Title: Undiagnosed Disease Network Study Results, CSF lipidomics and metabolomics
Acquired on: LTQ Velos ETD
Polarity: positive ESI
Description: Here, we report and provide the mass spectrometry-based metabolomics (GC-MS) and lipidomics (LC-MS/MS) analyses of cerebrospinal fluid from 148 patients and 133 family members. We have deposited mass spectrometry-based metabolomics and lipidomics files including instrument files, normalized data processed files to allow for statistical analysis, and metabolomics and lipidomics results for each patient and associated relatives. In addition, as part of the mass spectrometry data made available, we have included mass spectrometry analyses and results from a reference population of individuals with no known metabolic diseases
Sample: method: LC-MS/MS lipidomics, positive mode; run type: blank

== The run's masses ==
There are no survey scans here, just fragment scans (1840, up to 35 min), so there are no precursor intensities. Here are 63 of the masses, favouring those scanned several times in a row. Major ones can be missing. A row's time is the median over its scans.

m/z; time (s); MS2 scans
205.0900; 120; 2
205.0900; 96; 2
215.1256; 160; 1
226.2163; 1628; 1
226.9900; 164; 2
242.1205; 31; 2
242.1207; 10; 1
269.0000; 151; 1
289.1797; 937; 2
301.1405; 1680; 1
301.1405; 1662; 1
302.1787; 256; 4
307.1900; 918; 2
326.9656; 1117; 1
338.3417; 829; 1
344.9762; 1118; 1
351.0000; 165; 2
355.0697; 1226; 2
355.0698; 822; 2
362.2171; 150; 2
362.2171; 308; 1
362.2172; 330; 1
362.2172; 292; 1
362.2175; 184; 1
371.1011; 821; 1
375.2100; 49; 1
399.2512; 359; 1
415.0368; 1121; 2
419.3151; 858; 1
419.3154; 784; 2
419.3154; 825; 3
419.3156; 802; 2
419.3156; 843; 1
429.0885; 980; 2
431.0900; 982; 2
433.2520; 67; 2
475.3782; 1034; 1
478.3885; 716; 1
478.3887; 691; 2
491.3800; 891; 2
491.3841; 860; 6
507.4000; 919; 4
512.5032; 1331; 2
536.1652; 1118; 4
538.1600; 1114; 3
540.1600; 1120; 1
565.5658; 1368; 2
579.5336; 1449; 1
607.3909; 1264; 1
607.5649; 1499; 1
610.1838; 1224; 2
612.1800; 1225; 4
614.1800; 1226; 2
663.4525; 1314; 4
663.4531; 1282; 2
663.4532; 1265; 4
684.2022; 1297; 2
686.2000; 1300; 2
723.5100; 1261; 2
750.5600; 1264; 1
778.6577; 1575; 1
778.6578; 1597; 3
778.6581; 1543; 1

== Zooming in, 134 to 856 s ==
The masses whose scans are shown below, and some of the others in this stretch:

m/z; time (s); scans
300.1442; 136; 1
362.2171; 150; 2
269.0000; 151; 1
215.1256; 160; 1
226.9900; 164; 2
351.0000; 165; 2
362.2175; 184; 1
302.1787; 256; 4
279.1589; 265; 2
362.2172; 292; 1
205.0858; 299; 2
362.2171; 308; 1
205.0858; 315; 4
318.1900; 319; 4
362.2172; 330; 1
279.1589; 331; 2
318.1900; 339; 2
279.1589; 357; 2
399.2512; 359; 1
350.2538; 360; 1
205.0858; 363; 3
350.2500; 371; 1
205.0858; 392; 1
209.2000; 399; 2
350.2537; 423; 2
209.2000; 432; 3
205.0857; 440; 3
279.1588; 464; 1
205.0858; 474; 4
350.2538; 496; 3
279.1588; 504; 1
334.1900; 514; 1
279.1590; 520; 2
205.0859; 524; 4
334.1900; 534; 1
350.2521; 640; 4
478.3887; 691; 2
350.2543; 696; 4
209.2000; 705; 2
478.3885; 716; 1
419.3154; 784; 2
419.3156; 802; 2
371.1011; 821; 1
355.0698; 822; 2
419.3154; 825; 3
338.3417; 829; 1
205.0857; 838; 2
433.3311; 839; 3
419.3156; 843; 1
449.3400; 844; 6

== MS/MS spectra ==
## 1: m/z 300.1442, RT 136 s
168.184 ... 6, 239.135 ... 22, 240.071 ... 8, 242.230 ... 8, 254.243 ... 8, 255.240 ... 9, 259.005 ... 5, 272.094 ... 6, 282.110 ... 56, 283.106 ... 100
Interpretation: Tentative formulas, best first: C14H22NO6+ 0.15. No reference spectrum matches.

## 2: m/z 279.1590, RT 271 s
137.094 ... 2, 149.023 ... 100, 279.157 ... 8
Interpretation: [M+H]+ of C16H22O4; a weak lead is Dibutyl phthalate, CCCCOC(=O)c1ccccc1C(=O)OCCCC or something close to it. This scan alone may not settle the call.
Annotated peaks:
- 149.023 C8H5O3+
- 279.157 C16H23O4+ (precursor)

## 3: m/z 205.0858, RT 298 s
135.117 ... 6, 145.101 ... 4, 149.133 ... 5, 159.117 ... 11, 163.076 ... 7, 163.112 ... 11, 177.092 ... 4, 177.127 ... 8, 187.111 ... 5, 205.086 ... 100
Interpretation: Best ion formula, uncertain: C12H13O3+. This scan alone may not settle the call.

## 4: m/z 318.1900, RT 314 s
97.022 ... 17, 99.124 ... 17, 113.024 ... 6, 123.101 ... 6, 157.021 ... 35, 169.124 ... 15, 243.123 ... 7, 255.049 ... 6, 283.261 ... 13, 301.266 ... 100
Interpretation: Composition C15H28NO6+; not identified further. This scan alone may not settle the call. Much of the strong signal is not assigned to this ion.

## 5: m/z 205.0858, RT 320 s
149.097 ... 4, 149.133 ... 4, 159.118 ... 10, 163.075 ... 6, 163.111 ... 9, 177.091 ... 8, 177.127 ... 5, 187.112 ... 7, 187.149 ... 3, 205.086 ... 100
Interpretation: Best ion formula, uncertain: C12H13O3+. This scan alone may not settle the call.

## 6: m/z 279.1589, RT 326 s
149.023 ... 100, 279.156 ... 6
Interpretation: [M+H]+ of C16H22O4; a weak lead is Dibutyl phthalate, CCCCOC(=O)c1ccccc1C(=O)OCCCC or something close to it.
Annotated peaks:
- 149.023 C8H5O3+
- 279.156 C16H23O4+ (precursor)

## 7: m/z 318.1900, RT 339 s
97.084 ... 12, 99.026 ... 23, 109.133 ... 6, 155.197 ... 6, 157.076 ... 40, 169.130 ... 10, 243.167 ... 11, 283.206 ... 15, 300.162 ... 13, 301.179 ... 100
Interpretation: Composition C15H28NO6+; not identified further. This scan alone may not settle the call. Much of the strong signal is not assigned to this ion.

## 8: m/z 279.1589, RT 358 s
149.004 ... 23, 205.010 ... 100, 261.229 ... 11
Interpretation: Composition C16H23O4+; not identified further. This scan alone may not settle the call. Much of the strong signal is not assigned to this ion.

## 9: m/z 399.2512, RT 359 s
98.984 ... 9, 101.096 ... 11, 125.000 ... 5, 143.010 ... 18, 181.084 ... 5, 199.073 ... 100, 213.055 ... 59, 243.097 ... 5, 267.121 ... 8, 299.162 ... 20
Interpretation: Likely Tri(butoxyethyl)phosphate, CCCCOCCOP(=O)(OCCOCCCC)OCCOCCCC (C18H39O7P, [M+H]+).
Chance of each structure for C18H39O7P [M+H]+:
- Tri(butoxyethyl)phosphate, CCCCOCCOP(=O)(OCCOCCCC)OCCOCCCC (0.81)
- other (0.19)
Annotated peaks:
- 98.984 H4O4P+
- 101.096 C6H13O+ (*CCOCCCC)
- 125.000 C2H6O4P+
- 143.010 C2H8O5P+
- 199.073 C6H16O5P+
- 299.162 C12H28O6P+ (*OP(=O)(OCCOCCCC)OCCOCCCC)

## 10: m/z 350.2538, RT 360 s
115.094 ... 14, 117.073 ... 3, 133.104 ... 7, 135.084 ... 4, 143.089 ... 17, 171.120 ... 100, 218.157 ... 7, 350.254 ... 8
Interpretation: Tentative formulas, best first: C21H36NOS+ 0.33. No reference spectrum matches.

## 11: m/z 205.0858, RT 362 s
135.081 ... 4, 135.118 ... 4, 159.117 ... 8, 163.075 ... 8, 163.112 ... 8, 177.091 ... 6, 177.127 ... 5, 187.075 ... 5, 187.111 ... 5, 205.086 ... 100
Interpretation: Best ion formula, uncertain: C12H13O3+.

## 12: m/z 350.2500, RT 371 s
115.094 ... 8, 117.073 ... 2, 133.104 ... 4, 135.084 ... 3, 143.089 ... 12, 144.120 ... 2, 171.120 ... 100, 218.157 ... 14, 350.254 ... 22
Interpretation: Tentative formulas, best first: C21H36NOS+ 0.67. The first would be C21H35NOS as [M+H]+. Assuming C21H36NOS+: assigned ions: 218.157 C11H24NOS+, 171.120 C10H19S+, 143.089 C8H15S+. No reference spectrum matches.

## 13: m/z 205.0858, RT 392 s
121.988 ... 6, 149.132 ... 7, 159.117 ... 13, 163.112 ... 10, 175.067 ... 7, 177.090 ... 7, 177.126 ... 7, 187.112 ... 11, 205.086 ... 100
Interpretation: Best ion formula, uncertain: C12H13O3+. This scan alone may not settle the call.

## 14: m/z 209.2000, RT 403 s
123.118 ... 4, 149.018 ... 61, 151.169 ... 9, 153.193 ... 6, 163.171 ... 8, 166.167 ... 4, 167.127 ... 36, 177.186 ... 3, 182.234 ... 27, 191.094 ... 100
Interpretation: Likely siloxane background ion. This scan alone may not settle the call.

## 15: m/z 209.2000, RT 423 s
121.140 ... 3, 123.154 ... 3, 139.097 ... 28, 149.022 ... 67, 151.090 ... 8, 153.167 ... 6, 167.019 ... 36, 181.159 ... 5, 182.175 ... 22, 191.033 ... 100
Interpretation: Likely siloxane background ion. This scan alone may not settle the call.

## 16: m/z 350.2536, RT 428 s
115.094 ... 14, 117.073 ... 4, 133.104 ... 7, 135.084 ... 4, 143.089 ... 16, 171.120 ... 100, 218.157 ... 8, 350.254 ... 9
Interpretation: Tentative formulas, best first: C21H36NOS+ 0.36. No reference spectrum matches.

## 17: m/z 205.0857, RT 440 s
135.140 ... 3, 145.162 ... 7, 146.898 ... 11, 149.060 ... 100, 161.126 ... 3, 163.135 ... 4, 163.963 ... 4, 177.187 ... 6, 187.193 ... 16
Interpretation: Best ion formula, uncertain: C12H13O3+. This scan alone may not settle the call.
Annotated peaks:
- 149.060 C9H9O2+

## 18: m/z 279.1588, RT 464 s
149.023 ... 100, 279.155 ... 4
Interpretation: Likely formula C16H22O4 ([M+H]+, ion C16H23O4+). Likely class: Benzene and substituted derivatives.
Chance of each structure for C16H22O4 [M+H]+:
- Octyl hydrogen phthalate, CCCCCCCCOC(=O)c1ccccc1C(=O)O (0.25)
- Dibutyl phthalate, CCCCOC(=O)c1ccccc1C(=O)OCCCC (0.06)
- Diisobutyl phthalate, CC(C)COC(=O)c1ccccc1C(=O)OCC(C)C (0.05)
- other (0.64)
Annotated peaks:
- 149.023 C8H5O3+

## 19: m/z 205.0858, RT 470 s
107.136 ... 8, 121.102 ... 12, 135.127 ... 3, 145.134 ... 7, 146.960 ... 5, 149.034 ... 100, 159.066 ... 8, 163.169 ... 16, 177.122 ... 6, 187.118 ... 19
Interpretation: Best ion formula, uncertain: C12H13O3+. This scan alone may not settle the call. Much of the strong signal is not assigned to this ion.

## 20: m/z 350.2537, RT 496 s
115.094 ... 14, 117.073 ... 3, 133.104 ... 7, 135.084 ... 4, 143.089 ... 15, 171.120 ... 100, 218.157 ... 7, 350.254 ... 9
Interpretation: Tentative formulas, best first: C21H36NOS+ 0.37. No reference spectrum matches.

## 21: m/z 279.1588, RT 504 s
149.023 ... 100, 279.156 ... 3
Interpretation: Likely formula C16H22O4 ([M+H]+, ion C16H23O4+).
Chance of each structure for C16H22O4 [M+H]+:
- Octyl hydrogen phthalate, CCCCCCCCOC(=O)c1ccccc1C(=O)O (0.25)
- Diisobutyl phthalate, CC(C)COC(=O)c1ccccc1C(=O)OCC(C)C (0.06)
- Dibutyl phthalate, CCCCOC(=O)c1ccccc1C(=O)OCCCC (0.06)
- other (0.63)
Annotated peaks:
- 149.023 C8H5O3+
- 279.156 C16H23O4+ (precursor)

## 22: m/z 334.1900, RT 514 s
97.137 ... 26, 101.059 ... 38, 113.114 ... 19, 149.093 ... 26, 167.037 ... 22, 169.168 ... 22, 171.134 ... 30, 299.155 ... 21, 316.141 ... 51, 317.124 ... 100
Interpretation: Losses from the precursor: H2O + NH3 to 299.155. No confident formula. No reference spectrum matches.

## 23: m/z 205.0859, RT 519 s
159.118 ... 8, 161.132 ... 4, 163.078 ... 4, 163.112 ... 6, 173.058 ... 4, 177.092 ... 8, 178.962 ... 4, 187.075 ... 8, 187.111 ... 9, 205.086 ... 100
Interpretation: Best ion formula, uncertain: C12H13O3+. This scan alone may not settle the call.

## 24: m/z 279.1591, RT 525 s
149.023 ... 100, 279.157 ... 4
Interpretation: Likely formula C16H22O4 ([M+H]+, ion C16H23O4+).
Chance of each structure for C16H22O4 [M+H]+:
- Octyl hydrogen phthalate, CCCCCCCCOC(=O)c1ccccc1C(=O)O (0.25)
- Diisobutyl phthalate, CC(C)COC(=O)c1ccccc1C(=O)OCC(C)C (0.06)
- Dibutyl phthalate, CCCCOC(=O)c1ccccc1C(=O)OCCCC (0.06)
- other (0.63)
Annotated peaks:
- 149.023 C8H5O3+
- 279.157 C16H23O4+ (precursor)

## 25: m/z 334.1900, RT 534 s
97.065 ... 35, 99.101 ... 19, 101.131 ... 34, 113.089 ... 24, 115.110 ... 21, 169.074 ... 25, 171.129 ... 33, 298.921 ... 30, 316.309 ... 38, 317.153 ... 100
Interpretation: Fragments with one fitting formula: 101.131 C7H17+. No confident formula. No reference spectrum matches.

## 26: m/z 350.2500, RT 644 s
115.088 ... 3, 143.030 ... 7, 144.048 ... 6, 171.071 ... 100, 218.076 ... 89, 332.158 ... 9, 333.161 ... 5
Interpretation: Tentative formulas, best first: C21H36NOS+ 0.09. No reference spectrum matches.

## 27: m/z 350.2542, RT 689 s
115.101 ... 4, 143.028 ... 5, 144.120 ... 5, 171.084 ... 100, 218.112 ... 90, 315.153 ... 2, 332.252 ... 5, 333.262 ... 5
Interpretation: Tentative formulas, best first: C21H36NOS+ 0.20. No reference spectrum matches.

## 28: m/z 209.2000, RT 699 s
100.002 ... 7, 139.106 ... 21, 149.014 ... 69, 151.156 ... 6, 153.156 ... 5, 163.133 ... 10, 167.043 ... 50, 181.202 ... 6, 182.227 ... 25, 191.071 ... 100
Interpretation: No confident formula. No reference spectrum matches.

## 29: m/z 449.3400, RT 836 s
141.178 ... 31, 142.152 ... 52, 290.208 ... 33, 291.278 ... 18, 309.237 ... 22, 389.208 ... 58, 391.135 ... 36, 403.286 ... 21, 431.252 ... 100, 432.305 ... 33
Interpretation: Best ion formula, uncertain: C26H45N2O4+. This scan alone may not settle the call. Much of the strong signal is not assigned to this ion.

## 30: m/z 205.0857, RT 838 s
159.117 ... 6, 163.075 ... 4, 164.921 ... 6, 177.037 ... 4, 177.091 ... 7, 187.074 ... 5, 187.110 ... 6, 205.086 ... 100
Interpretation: Composition C12H13O3+; not identified further. This scan alone may not settle the call.

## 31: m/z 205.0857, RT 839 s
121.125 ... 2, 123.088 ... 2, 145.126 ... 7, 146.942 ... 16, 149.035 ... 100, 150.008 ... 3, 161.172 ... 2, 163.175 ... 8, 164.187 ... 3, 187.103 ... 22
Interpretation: Best ion formula, uncertain: C12H13O3+. This scan alone may not settle the call. Much of the strong signal is not assigned to this ion.

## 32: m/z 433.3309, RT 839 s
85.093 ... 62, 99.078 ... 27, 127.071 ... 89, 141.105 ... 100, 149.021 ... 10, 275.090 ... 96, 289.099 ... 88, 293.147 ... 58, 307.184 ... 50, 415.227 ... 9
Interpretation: Best ion formula, uncertain: C27H45O4+. This scan alone may not settle the call. Much of the strong signal is not assigned to this ion.

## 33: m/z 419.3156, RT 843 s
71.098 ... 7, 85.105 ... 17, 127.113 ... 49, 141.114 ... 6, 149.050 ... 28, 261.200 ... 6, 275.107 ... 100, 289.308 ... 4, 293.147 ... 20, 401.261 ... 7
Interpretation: Best ion formula, uncertain: C26H43O4+. This scan alone may not settle the call. Much of the strong signal is not assigned to this ion.

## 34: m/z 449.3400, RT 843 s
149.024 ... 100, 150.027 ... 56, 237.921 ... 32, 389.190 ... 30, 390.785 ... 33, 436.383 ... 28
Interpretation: Best ion formula, uncertain: C26H45N2O4+. This scan alone may not settle the call.

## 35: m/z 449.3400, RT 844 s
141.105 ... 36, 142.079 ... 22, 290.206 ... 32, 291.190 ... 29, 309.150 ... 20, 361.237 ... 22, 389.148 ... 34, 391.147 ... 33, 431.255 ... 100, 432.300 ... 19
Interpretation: Best ion formula, uncertain: C26H45N2O4+. This scan alone may not settle the call. Much of the strong signal is not assigned to this ion.

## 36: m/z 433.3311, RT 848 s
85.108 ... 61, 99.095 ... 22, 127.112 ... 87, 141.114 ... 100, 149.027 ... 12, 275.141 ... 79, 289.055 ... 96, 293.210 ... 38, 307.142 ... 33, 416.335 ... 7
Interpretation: Best ion formula, uncertain: C27H45O4+. Much of the strong signal is not assigned to this ion.

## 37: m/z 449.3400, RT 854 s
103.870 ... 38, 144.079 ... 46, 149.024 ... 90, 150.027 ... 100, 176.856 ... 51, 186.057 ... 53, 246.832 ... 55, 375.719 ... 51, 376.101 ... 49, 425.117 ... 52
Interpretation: Best ion formula, uncertain: C26H45N2O4+. This scan alone may not settle the call.

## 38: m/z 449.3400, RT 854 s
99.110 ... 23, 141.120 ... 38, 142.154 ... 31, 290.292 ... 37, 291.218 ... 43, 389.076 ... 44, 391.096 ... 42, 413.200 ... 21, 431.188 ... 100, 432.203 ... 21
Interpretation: Best ion formula, uncertain: C26H45N2O4+. This scan alone may not settle the call. Much of the strong signal is not assigned to this ion.

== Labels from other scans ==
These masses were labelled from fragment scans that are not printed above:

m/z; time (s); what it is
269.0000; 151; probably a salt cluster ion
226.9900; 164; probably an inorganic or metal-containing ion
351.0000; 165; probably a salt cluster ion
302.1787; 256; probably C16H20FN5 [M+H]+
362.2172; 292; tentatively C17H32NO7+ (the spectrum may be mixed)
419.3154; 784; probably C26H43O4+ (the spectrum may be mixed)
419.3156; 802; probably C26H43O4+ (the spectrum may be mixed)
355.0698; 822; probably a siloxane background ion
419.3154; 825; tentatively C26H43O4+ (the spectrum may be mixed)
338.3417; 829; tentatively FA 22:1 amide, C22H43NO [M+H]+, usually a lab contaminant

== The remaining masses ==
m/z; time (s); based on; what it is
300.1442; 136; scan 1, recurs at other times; unknown (perhaps background, or a peak's tail)
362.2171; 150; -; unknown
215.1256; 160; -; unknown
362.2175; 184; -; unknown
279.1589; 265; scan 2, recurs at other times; tentatively Dibutyl phthalate or an isomer, C16H22O4 [M+H]+, usually a lab contaminant (perhaps background, or a peak's tail)
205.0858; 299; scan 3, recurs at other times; tentatively C12H13O3+ (perhaps background, or a peak's tail)
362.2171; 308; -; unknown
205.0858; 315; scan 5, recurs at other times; tentatively C12H13O3+ (perhaps background, or a peak's tail)
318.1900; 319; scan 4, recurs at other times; probably C15H28NO6+ (the spectrum may be mixed) (perhaps background, or a peak's tail)
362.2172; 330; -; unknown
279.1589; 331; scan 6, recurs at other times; tentatively Dibutyl phthalate or an isomer, C16H22O4 [M+H]+, usually a lab contaminant (perhaps background, or a peak's tail)
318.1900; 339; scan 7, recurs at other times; probably C15H28NO6+ (the spectrum may be mixed) (perhaps background, or a peak's tail)
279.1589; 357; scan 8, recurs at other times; probably C16H23O4+ (the spectrum may be mixed) (perhaps background, or a peak's tail)
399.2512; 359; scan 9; likely Tri(butoxyethyl)phosphate, C18H39O7P [M+H]+, usually a lab contaminant
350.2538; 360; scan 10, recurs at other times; unknown (perhaps background, or a peak's tail)
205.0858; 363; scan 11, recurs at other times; tentatively C12H13O3+ (perhaps background, or a peak's tail)
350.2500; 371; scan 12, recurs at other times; unknown (perhaps background, or a peak's tail)
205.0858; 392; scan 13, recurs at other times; tentatively C12H13O3+ (perhaps background, or a peak's tail)
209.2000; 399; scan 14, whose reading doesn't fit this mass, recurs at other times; unknown (perhaps background, or a peak's tail)
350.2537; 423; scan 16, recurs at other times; unknown (perhaps background, or a peak's tail)
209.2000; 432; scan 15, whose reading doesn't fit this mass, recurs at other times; unknown (perhaps background, or a peak's tail)
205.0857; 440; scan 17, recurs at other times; tentatively C12H13O3+ (perhaps background, or a peak's tail)
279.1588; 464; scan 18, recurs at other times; probably C16H22O4 [M+H]+ (perhaps background, or a peak's tail)
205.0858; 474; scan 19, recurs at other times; tentatively C12H13O3+ (the spectrum may be mixed) (perhaps background, or a peak's tail)
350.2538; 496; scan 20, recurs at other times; unknown (perhaps background, or a peak's tail)
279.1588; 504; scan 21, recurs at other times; probably C16H22O4 [M+H]+ (perhaps background, or a peak's tail)
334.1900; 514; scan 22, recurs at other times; unknown (perhaps background, or a peak's tail)
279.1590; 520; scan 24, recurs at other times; probably C16H22O4 [M+H]+ (perhaps background, or a peak's tail)
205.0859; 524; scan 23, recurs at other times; tentatively C12H13O3+ (perhaps background, or a peak's tail)
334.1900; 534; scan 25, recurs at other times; unknown (perhaps background, or a peak's tail)
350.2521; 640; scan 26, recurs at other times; unknown (perhaps background, or a peak's tail)
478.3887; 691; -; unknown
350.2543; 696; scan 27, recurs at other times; unknown (perhaps background, or a peak's tail)
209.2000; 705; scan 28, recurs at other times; unknown (perhaps background, or a peak's tail)
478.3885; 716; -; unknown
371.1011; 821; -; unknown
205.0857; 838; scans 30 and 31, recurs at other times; probably C12H13O3+ (perhaps background, or a peak's tail)
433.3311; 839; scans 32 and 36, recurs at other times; tentatively C27H45O4+ (the spectrum may be mixed) (perhaps background, or a peak's tail)
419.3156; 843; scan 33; tentatively C26H43O4+ (the spectrum may be mixed)
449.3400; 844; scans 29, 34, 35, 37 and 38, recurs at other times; tentatively C26H45N2O4+ (the spectrum may be mixed) (perhaps background, or a peak's tail)